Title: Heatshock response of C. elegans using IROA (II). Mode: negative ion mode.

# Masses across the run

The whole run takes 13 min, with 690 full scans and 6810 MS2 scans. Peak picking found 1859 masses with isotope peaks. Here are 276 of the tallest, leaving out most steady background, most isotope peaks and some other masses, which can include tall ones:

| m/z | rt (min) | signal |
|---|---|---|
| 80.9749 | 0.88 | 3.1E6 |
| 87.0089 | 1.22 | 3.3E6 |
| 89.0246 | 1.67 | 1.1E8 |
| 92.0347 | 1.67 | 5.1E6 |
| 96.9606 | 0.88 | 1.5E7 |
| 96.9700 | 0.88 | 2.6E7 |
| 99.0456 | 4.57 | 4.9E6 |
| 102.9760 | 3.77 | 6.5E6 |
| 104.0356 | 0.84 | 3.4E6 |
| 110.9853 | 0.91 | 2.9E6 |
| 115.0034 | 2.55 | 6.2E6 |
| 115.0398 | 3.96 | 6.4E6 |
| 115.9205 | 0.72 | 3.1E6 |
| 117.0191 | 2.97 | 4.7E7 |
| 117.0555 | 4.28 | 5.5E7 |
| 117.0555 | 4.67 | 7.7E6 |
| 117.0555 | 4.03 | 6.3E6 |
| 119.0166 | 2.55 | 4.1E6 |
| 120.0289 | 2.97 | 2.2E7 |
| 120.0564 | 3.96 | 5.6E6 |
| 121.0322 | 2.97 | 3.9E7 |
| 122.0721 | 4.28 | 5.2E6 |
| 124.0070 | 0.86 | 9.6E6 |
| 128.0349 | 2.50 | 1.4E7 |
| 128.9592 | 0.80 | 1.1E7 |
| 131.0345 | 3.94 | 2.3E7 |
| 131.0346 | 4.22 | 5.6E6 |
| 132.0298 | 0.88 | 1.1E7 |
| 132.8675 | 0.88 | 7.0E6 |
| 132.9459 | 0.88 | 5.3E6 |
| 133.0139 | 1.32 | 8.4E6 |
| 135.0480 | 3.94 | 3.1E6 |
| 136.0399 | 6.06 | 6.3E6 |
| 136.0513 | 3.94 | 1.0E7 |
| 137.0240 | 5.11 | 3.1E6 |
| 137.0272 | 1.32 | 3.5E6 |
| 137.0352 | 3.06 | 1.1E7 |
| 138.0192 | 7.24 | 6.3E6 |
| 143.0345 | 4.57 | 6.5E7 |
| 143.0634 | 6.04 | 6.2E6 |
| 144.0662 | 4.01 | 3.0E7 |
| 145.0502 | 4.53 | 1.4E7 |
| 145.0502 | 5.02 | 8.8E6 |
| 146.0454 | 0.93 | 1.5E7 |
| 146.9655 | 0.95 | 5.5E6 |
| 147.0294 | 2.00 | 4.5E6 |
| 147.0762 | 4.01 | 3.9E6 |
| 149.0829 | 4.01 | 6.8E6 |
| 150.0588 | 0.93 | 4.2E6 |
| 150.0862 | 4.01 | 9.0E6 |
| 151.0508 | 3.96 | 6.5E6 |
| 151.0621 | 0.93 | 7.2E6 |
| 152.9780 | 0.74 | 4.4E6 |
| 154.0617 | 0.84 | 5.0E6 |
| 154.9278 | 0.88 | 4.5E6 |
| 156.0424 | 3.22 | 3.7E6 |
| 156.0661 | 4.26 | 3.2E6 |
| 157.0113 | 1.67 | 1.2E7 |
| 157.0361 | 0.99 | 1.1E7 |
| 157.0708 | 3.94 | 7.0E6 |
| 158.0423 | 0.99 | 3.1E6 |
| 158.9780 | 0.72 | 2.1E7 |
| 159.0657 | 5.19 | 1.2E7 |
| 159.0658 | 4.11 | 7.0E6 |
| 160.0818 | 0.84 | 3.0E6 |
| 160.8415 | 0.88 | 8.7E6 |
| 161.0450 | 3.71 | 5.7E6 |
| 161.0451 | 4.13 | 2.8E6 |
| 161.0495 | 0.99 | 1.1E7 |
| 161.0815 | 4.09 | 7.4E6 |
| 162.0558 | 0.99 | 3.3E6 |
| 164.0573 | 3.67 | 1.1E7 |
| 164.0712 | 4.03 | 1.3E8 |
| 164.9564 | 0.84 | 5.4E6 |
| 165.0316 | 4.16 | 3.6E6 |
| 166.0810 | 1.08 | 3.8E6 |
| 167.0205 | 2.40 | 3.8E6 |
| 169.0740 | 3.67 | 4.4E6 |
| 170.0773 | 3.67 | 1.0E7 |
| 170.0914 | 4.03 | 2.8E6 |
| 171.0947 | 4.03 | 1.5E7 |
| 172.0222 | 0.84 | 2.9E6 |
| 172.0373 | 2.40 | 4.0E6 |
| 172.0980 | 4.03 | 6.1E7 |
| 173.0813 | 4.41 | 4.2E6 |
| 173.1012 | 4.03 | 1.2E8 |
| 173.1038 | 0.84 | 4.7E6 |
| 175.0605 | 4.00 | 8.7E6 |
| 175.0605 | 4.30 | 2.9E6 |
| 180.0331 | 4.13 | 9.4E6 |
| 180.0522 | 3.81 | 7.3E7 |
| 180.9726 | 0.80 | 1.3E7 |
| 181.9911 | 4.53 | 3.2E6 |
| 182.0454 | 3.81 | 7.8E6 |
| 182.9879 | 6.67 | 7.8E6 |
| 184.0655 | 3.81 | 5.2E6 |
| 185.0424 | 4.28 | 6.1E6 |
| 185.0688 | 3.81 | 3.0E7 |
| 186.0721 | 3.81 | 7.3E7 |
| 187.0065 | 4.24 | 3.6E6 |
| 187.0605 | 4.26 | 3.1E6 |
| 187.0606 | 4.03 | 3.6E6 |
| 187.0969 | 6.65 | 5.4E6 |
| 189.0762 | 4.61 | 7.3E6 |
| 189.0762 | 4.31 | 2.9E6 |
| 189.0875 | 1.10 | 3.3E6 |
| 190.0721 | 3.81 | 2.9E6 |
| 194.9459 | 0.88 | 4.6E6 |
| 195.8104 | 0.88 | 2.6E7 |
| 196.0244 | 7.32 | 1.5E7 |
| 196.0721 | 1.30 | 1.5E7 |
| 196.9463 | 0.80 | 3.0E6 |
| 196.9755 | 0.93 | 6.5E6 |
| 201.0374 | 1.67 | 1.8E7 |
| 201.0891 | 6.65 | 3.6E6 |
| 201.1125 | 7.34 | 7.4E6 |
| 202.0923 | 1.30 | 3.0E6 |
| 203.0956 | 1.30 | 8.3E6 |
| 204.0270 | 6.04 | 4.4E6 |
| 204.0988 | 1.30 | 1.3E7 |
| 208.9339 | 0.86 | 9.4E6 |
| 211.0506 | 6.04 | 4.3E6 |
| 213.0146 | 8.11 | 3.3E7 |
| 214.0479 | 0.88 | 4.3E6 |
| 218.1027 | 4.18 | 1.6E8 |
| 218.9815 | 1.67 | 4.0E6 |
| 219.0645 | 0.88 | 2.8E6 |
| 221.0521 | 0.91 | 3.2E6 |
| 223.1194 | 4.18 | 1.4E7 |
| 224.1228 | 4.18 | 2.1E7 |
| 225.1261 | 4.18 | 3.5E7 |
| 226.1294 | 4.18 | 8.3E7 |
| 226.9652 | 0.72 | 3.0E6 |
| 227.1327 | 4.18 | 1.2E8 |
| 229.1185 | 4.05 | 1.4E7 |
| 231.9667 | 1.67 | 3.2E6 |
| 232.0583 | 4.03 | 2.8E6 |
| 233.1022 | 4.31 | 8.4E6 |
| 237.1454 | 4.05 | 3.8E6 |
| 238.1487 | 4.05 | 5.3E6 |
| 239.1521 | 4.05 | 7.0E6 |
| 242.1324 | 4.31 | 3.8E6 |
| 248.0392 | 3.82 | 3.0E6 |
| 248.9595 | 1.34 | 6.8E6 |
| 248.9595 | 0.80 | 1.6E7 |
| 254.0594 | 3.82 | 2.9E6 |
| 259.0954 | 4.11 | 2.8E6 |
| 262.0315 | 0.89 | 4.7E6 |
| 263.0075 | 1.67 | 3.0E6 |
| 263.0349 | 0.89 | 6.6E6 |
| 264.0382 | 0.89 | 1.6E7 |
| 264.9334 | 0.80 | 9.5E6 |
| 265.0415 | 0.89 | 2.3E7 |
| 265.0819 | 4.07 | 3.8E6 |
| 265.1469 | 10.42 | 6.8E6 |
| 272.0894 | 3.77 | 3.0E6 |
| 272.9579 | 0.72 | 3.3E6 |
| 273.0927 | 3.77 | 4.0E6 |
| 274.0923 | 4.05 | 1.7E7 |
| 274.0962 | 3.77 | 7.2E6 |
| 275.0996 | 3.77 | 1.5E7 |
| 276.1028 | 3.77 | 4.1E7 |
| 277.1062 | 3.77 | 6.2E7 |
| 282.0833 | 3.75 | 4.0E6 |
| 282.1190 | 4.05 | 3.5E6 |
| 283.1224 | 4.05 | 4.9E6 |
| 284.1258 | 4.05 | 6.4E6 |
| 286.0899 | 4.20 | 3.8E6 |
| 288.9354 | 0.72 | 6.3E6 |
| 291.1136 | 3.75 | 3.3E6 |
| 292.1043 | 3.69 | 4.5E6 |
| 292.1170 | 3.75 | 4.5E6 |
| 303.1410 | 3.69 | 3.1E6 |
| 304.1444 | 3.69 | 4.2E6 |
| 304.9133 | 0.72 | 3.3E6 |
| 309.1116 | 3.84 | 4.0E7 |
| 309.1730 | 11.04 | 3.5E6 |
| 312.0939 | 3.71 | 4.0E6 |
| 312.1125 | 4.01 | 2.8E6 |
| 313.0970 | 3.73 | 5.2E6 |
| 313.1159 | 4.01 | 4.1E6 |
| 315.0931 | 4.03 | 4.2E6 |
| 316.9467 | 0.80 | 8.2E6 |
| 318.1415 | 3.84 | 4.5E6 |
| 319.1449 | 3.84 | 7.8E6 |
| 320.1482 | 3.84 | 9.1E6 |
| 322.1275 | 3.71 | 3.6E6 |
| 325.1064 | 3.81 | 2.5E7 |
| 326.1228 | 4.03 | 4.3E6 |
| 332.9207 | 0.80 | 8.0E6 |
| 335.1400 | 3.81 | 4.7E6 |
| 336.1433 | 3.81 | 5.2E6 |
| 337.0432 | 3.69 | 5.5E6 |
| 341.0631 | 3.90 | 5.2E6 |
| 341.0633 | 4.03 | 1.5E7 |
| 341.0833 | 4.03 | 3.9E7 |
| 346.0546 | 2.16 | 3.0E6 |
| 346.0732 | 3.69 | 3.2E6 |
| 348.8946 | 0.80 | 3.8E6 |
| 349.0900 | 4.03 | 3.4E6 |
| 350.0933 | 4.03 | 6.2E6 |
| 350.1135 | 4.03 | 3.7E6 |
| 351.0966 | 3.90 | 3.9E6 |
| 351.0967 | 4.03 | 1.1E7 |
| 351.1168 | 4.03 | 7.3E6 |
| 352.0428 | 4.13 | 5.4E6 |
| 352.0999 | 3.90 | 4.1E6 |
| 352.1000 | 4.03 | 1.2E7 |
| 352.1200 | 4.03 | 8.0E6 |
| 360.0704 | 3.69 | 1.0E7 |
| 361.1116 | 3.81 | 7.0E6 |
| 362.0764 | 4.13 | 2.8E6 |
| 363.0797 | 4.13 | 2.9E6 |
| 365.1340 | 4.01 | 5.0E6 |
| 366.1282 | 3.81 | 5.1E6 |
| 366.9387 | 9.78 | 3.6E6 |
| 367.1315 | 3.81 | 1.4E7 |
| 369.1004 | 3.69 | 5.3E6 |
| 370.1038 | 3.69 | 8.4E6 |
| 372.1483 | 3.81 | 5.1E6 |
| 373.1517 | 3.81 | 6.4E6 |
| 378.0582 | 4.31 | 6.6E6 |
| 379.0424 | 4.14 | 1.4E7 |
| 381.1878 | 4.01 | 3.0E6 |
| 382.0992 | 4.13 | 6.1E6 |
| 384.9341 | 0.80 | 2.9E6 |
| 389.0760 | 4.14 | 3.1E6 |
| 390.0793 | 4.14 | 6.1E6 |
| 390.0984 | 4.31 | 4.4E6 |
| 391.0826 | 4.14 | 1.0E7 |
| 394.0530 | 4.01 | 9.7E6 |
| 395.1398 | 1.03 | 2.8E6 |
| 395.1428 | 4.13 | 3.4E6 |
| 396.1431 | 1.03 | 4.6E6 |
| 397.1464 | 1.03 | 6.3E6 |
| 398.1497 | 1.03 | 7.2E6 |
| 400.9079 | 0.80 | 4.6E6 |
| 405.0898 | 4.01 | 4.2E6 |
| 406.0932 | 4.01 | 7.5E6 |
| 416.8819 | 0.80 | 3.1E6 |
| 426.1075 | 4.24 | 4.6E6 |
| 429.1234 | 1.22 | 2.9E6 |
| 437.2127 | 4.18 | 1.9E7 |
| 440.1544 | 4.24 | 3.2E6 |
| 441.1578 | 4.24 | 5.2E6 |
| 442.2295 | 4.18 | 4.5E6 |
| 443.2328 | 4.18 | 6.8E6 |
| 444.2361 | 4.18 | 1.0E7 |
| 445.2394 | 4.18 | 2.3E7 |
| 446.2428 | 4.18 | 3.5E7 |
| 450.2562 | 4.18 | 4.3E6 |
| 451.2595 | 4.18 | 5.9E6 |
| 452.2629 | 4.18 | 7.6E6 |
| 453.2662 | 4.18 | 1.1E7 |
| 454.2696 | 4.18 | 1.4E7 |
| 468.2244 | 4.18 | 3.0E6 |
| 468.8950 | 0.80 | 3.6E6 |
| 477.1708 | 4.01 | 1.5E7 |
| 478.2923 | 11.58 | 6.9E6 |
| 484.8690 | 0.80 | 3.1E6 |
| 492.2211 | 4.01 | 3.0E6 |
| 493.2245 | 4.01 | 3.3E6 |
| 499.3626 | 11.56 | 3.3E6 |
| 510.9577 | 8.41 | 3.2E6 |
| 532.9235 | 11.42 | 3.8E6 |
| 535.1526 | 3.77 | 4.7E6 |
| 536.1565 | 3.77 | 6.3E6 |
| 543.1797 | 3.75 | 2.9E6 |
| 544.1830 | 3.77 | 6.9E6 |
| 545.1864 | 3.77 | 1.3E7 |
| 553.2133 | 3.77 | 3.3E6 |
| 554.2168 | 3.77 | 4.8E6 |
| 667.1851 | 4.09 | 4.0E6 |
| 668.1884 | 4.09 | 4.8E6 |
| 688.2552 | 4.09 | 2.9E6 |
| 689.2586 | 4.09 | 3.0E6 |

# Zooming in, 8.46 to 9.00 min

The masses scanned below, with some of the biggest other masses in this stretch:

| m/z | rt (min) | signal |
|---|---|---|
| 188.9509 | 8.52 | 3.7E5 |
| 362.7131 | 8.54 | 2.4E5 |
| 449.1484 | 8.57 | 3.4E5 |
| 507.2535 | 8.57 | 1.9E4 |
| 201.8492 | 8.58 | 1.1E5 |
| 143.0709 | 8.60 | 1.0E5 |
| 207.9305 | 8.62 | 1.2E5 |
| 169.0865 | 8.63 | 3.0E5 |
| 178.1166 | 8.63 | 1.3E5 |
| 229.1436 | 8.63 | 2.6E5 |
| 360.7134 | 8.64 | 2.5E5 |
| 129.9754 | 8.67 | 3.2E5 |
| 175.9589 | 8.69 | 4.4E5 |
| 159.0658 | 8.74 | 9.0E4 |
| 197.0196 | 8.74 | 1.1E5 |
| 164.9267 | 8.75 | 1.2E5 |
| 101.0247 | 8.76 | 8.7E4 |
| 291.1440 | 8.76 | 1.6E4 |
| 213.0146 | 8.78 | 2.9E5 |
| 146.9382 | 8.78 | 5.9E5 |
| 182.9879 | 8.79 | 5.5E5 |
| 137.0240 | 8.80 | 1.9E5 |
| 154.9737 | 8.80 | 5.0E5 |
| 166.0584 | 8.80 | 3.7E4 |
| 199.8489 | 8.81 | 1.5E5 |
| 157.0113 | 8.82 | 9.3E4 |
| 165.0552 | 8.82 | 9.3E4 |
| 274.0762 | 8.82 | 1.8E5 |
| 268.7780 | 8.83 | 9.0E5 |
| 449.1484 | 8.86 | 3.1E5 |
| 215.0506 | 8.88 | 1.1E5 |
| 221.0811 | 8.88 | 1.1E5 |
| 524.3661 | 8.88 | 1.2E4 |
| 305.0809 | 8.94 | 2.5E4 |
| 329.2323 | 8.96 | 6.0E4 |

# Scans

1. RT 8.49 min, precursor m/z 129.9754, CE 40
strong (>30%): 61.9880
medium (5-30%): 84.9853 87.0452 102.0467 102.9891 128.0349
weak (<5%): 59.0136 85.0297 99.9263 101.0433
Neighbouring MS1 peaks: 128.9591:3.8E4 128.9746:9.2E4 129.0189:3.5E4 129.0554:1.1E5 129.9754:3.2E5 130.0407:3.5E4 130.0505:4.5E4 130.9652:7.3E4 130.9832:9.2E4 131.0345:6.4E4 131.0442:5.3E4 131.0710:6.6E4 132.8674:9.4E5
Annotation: No annotation.

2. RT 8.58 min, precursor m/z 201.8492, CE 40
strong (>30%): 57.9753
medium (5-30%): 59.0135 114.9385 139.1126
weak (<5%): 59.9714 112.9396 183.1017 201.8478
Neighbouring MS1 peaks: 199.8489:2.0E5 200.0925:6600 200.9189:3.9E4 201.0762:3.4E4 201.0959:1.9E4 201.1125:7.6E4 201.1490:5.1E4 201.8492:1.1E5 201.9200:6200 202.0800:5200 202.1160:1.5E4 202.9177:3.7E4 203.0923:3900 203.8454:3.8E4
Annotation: Likely inorganic or metal-containing ion. The spectrum may be mixed.

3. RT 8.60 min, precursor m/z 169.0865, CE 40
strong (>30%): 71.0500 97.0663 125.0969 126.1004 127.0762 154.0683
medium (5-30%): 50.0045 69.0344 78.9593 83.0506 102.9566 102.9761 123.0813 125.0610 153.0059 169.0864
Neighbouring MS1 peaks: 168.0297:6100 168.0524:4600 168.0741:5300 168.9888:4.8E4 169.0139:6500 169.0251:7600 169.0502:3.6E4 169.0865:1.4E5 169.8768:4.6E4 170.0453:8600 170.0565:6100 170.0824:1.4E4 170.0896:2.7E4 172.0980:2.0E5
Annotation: Tentative composition C9H13O3-. This spectrum alone may not be enough to confirm it. The spectrum may be mixed.
Peak assignments:
- 69.0344 C4H5O-
- 71.0500 C4H7O-
- 83.0506 C5H7O-
- 97.0663 C6H9O-
- 123.0813 C8H11O-
- 125.0610 C7H9O2-
- 125.0969 C8H13O-
- 127.0762 C7H11O2-
- 169.0864 C9H13O3- precursor

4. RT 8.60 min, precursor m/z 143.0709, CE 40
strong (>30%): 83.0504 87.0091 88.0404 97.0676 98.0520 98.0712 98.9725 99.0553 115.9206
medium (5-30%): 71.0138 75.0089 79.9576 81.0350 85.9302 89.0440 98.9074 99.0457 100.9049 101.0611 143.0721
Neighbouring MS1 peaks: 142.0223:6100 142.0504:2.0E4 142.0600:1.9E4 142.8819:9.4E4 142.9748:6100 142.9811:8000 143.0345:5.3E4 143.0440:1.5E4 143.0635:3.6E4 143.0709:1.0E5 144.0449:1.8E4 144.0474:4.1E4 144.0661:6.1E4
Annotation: Composition C7H11O3-; not identified further. Much of the strong signal is not assigned to this ion. The spectrum may be mixed.

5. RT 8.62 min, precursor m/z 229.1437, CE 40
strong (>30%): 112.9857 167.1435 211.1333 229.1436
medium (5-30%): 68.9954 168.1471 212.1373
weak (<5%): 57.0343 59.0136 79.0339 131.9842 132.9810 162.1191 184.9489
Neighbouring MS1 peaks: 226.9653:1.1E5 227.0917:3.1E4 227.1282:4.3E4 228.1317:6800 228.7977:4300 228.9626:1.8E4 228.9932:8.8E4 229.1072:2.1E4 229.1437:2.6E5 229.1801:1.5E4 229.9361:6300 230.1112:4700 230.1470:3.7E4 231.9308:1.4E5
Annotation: Losses from the precursor: H2O to 211.1333.

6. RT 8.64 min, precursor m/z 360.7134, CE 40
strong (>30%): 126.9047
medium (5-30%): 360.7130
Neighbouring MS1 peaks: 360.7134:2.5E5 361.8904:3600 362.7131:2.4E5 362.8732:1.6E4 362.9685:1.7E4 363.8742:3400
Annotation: Likely inorganic or metal-containing ion.

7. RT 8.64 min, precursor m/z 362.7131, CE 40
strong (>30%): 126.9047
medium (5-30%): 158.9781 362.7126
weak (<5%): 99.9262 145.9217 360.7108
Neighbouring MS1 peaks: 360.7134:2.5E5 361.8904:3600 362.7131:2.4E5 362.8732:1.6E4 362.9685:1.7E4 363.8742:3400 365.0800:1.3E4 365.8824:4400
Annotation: Likely inorganic or metal-containing ion.

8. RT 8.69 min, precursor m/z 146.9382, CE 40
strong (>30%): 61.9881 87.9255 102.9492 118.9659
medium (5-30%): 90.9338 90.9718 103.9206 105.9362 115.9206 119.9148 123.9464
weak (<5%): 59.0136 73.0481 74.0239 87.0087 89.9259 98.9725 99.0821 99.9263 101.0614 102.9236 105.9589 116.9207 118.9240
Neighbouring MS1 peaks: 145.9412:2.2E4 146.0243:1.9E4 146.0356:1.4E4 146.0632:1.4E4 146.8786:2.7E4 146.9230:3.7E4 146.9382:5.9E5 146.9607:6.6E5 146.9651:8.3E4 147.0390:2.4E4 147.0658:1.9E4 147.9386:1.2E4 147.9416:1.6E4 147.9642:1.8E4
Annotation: Likely inorganic or metal-containing ion. The spectrum may be mixed.

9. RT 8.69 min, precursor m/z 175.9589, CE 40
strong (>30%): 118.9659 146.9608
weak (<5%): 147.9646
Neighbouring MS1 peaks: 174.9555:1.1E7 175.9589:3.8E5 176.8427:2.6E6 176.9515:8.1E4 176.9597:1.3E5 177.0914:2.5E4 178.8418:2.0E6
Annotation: Likely inorganic or metal-containing ion.

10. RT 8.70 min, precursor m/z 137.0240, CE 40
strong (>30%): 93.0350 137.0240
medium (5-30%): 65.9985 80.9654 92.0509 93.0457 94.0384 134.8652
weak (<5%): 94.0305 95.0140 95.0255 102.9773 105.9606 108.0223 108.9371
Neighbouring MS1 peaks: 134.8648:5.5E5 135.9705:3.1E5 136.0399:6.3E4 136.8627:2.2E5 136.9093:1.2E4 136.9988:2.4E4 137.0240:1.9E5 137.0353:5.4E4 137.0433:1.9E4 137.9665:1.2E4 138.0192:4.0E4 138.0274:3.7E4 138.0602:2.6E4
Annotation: C7H5O3-; most likely C7H6O3 as [M-H]-. No structure assigned.
Structure candidates for C7H6O3 [M-H]-, most likely first:
- Salicylic acid, O=C(O)c1ccccc1O: 0.06
- 3-hydroxybenzoic acid, O=C(O)c1cccc(O)c1: 0.06
- 4-Hydroxybenzoic acid, O=C(O)c1ccc(O)cc1: 0.06
- other: 0.82
Peak assignments:
- 93.0350 C6H5O-
- 137.0240 C7H5O3- precursor

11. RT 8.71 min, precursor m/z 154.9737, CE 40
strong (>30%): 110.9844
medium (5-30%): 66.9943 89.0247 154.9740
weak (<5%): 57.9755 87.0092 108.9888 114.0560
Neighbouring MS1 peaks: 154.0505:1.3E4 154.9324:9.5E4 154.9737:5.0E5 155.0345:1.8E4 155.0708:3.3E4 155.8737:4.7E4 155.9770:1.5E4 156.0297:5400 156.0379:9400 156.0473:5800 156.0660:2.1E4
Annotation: Losses from the precursor: CO2 to 110.9844.

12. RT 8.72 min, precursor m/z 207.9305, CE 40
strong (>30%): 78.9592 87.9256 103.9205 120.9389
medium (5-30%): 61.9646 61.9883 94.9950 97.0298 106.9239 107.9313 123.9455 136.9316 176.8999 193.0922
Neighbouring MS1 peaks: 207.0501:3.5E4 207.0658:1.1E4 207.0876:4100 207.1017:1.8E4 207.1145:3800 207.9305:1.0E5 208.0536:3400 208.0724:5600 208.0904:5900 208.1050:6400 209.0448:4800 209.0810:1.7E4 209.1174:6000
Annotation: Likely inorganic or metal-containing ion.

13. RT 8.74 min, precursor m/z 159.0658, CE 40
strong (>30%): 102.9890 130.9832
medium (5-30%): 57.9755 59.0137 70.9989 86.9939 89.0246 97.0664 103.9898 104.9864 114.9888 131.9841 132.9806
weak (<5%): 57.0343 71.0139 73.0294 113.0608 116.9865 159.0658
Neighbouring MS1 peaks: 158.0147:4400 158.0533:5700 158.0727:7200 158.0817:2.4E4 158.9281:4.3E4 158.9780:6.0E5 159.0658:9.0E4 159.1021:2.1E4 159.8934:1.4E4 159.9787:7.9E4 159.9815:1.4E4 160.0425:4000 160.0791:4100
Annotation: Tentative composition C7H11O4-. This spectrum alone may not be enough to confirm it. Much of the strong signal is not assigned to this ion. The spectrum may be mixed.

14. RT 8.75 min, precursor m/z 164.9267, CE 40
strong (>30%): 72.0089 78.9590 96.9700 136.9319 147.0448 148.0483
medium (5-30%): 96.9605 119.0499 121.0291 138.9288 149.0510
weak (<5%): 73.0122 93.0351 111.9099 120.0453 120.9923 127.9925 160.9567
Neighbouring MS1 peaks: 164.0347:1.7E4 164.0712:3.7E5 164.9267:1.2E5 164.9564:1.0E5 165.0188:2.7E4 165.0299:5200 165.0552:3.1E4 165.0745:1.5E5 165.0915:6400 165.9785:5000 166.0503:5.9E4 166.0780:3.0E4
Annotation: Losses from the precursor: CO to 136.9319. The spectrum may be mixed.

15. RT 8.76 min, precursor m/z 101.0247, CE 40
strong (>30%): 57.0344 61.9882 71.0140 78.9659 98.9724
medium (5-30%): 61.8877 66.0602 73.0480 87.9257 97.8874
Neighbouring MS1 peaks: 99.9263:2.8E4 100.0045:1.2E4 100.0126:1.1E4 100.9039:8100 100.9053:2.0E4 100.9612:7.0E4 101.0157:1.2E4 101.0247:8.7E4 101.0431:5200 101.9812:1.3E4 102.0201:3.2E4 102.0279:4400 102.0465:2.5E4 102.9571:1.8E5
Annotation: Tentative composition C4H5O3-. The spectrum may be mixed.

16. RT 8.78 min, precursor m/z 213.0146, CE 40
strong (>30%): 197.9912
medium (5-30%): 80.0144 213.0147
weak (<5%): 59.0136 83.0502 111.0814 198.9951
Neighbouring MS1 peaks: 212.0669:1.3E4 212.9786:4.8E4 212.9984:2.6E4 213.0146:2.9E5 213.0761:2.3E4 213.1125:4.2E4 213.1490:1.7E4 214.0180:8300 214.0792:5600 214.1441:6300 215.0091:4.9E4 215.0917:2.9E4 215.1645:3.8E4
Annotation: C7H5N2O6-; most likely C7H6N2O6 as [M-H]-. No structure assigned.
Structure candidates for C7H6N2O6 [M-H]-, most likely first:
- 2-Methoxy-4,6-dinitrophenol, COc1cc([N+](=O)[O-])cc([N+](=O)[O-])c1O: 0.10
- 3,5-dinitroguaiacol, COc1c(O)cc([N+](=O)[O-])cc1[N+](=O)[O-]: 0.06
- 2-methoxy-3,4-dinitrophenol, COc1c(O)ccc([N+](=O)[O-])c1[N+](=O)[O-]: 0.04
- other: 0.80
Peak assignments:
- 80.0144 C4H2NO-
- 213.0147 C7H5N2O6- precursor

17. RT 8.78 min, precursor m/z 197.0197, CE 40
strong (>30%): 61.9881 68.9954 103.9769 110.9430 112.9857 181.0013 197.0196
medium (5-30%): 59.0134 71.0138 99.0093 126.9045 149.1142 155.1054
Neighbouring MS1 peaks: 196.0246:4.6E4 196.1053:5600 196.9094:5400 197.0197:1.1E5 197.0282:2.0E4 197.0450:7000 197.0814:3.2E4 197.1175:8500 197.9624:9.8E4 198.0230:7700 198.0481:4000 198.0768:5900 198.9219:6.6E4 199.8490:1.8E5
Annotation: Unknown.

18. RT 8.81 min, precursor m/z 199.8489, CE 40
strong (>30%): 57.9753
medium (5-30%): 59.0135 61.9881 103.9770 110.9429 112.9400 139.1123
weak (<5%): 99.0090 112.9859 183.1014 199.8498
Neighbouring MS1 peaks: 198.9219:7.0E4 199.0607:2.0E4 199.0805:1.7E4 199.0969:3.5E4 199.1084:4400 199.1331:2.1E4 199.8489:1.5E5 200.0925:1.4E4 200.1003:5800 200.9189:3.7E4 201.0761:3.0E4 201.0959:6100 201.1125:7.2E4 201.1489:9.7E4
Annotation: No annotation.

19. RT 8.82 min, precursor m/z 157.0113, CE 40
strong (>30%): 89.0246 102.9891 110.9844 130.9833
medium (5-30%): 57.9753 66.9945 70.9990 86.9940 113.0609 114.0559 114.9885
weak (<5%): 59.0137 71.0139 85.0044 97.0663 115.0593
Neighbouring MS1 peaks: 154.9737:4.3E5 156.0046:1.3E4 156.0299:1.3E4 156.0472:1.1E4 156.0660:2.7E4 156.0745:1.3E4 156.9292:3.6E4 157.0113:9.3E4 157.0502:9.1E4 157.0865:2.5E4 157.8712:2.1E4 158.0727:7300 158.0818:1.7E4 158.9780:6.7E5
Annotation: Unassigned. The spectrum may be mixed.

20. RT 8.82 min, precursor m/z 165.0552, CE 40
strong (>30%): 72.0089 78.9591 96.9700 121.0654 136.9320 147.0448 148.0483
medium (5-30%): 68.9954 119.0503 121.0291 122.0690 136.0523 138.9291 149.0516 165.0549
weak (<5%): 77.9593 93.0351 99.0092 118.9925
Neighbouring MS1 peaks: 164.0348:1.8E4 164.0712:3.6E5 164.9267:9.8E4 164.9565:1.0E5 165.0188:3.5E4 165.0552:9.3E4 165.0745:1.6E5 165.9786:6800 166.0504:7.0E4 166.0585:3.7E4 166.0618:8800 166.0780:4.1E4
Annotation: Losses from the precursor: H2O to 147.0448, CO2 to 121.0654. The spectrum may be mixed.

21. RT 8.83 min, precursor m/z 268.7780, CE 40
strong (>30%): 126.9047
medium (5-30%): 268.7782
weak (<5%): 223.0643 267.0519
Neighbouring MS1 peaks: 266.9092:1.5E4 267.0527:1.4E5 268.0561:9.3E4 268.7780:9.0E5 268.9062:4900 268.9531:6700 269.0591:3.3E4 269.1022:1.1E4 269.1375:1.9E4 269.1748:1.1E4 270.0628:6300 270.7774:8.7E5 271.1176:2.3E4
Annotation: Likely inorganic or metal-containing ion.

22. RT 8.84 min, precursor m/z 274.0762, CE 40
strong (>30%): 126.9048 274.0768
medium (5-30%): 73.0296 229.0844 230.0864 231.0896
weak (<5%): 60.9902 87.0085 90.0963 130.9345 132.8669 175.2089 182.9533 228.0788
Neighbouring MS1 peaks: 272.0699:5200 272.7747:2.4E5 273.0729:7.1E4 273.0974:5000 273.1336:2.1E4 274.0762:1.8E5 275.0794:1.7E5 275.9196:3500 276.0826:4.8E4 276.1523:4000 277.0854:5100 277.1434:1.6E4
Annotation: Losses from the precursor: CO2 to 230.0864.

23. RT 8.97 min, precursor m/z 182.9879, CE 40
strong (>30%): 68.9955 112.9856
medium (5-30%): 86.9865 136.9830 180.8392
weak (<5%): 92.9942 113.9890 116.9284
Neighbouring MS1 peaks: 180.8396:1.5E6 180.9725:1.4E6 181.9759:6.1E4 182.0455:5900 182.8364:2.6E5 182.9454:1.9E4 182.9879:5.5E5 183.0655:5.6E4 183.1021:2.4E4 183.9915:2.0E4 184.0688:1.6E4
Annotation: Composition C3HF6O2-; not identified further.
Peak assignments:
- 68.9955 CF3-
- 112.9856 C2F3O2-

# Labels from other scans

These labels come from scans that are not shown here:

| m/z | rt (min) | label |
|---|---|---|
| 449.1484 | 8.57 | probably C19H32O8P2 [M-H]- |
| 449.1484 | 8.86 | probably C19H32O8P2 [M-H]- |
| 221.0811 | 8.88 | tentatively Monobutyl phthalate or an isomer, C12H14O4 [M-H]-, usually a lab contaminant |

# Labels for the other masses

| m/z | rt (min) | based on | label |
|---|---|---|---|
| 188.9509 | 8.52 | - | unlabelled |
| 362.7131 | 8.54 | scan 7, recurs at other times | probably an inorganic or metal-containing ion (perhaps background, or a peak's tail) |
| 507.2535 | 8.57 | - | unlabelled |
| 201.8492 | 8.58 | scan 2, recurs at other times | probably an inorganic or metal-containing ion (perhaps background, or a peak's tail) |
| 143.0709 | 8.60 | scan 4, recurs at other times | probably C7H11O3- (the spectrum may be mixed) (perhaps background, or a peak's tail) |
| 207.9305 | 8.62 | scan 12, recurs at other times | probably an inorganic or metal-containing ion (perhaps background, or a peak's tail) |
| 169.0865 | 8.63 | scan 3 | tentatively C9H13O3- (the spectrum may be mixed) |
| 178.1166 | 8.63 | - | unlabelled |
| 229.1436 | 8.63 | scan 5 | unlabelled |
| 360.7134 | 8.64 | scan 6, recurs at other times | probably an inorganic or metal-containing ion (perhaps background, or a peak's tail) |
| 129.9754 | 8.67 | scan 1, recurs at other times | unlabelled (perhaps background, or a peak's tail) |
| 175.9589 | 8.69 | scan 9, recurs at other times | probably an inorganic or metal-containing ion (perhaps background, or a peak's tail) |
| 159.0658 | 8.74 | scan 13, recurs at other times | tentatively C7H11O4- (the spectrum may be mixed) (perhaps background, or a peak's tail) |
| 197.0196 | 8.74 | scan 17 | unlabelled |
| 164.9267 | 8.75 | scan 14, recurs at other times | unlabelled (perhaps background, or a peak's tail) |
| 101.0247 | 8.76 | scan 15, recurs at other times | tentatively C4H5O3- (the spectrum may be mixed) (perhaps background, or a peak's tail) |
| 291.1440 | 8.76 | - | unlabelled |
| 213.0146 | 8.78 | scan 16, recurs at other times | probably C7H6N2O6 [M-H]- (perhaps background, or a peak's tail) |
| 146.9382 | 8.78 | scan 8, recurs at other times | probably an inorganic or metal-containing ion (perhaps background, or a peak's tail) |
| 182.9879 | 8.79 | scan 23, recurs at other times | C3HF6O2- (perhaps background, or a peak's tail) |
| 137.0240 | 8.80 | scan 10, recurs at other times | probably C7H6O3 [M-H]- (perhaps background, or a peak's tail) |
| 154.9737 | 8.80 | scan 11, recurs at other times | unlabelled (perhaps background, or a peak's tail) |
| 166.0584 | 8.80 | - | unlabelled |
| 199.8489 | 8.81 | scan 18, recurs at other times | unlabelled (perhaps background, or a peak's tail) |
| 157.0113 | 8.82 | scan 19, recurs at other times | unlabelled (perhaps background, or a peak's tail) |
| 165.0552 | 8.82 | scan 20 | unlabelled |
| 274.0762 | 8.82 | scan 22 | unlabelled |
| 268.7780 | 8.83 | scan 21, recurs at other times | probably an inorganic or metal-containing ion (perhaps background, or a peak's tail) |
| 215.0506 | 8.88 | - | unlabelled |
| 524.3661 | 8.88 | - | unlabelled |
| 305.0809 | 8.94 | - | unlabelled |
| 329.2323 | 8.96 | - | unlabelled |